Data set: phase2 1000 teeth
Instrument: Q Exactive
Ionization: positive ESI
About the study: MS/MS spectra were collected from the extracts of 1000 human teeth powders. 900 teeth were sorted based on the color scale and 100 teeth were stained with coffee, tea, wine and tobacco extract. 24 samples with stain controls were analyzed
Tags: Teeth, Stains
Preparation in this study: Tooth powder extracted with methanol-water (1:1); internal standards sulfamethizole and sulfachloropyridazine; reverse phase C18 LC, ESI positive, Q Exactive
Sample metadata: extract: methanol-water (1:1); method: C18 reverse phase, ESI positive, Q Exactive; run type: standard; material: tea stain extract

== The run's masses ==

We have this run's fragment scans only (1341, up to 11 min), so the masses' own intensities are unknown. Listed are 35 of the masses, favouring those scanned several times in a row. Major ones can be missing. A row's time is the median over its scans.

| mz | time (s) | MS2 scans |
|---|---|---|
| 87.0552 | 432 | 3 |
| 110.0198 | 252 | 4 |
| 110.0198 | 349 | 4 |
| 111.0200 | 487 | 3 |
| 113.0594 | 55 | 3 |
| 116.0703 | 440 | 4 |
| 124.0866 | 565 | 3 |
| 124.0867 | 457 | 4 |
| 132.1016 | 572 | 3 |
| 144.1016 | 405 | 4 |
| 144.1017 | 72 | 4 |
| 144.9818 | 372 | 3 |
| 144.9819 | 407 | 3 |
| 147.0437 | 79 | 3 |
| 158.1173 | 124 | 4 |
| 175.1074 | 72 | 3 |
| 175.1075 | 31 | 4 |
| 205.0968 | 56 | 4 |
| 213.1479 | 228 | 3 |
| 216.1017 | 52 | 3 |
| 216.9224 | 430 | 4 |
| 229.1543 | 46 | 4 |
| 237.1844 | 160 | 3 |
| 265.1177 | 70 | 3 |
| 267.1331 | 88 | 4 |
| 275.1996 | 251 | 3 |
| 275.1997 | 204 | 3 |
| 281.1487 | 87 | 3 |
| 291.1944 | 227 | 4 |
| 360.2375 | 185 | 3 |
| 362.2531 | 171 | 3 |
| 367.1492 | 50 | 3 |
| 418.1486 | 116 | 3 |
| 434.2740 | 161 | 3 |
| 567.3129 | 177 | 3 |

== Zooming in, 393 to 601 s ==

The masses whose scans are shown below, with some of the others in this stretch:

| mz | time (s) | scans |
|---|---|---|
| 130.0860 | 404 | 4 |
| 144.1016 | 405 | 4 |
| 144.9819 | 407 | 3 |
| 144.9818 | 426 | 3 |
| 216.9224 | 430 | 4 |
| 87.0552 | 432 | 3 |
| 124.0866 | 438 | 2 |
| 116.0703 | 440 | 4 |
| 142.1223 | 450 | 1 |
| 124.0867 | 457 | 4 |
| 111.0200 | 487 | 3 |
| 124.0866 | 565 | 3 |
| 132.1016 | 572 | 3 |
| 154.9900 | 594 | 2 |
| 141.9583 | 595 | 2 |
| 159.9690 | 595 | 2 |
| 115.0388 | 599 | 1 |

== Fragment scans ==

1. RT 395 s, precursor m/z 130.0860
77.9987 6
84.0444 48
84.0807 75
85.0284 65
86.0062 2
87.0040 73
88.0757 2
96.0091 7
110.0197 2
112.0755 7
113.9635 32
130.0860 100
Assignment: Composition C6H12NO2+; not identified further.
Peak formulas, by exact mass:
  84.0444 C4H6NO+ (loss of C2H6O)
  84.0807 C5H10N+ (loss of CH2O2)
  85.0284 C4H5O2+ (loss of C2H7N)
  112.0755 C6H10NO+ (loss of H2O)
  130.0860 precursor

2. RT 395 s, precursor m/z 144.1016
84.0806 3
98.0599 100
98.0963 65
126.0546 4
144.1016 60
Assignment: Composition C7H14NO2+; not identified further.
Peak formulas, by exact mass:
  98.0599 C5H8NO+ (loss of C2H6O)
  98.0963 C6H12N+ (loss of CH2O2)
  144.1016 precursor

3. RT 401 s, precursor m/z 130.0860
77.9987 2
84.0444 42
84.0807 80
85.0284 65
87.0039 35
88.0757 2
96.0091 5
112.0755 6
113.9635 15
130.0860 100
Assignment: Composition C6H12NO2+; not identified further.
Peak formulas, by exact mass:
  84.0444 C4H6NO+ (loss of C2H6O)
  84.0807 C5H10N+ (loss of CH2O2)
  85.0284 C4H5O2+ (loss of C2H7N)
  112.0755 C6H10NO+ (loss of H2O)
  130.0860 precursor

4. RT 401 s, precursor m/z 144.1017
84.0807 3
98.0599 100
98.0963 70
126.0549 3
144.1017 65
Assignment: Composition C7H14NO2+; not identified further.
Peak formulas, by exact mass:
  98.0599 C5H8NO+ (loss of C2H6O)
  98.0963 C6H12N+ (loss of CH2O2)
  144.1017 precursor

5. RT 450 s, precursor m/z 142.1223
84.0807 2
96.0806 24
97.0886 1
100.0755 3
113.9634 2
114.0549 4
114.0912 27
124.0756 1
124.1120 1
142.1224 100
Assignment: Composition C8H16NO+; not identified further.
Peak formulas, by exact mass:
  84.0807 C5H10N+ (loss of C3H6O)
  96.0806 C6H10N+ (loss of C2H6O)
  100.0755 C5H10NO+ (loss of C3H6)
  114.0912 C6H12NO+ (loss of C2H4)
  124.1120 C8H14N+ (loss of H2O)
  142.1224 precursor

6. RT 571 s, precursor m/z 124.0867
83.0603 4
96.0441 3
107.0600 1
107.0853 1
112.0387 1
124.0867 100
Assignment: Composition C6H10N3+; not identified further.
Peak formulas, by exact mass:
  83.0603 C4H7N2+ (loss of C2H3N)
  107.0600 C6H7N2+ (loss of NH3)
  124.0867 precursor

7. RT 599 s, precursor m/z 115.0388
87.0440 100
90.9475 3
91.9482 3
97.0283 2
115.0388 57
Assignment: Composition C5H7O3+; not identified further.
Peak formulas, by exact mass:
  87.0440 C4H7O2+ (loss of CO)
  115.0388 precursor

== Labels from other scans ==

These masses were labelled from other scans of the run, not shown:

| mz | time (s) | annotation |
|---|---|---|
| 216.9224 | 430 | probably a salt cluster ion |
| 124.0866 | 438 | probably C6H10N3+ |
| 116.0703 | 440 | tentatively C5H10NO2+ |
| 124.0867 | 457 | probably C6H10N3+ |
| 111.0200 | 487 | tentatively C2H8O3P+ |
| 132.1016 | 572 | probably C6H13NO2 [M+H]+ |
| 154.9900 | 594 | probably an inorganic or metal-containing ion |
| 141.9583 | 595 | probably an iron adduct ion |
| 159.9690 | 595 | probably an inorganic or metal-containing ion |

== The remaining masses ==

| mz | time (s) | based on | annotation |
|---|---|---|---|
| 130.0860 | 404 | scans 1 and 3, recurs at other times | C6H12NO2+ (perhaps background, or a peak's tail) |
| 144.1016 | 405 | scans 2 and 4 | C7H14NO2+ |
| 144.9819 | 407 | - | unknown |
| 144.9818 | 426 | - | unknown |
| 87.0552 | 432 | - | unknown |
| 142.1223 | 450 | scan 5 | C8H16NO+ |
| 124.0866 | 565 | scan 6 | C6H10N3+ |
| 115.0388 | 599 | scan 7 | C5H7O3+ |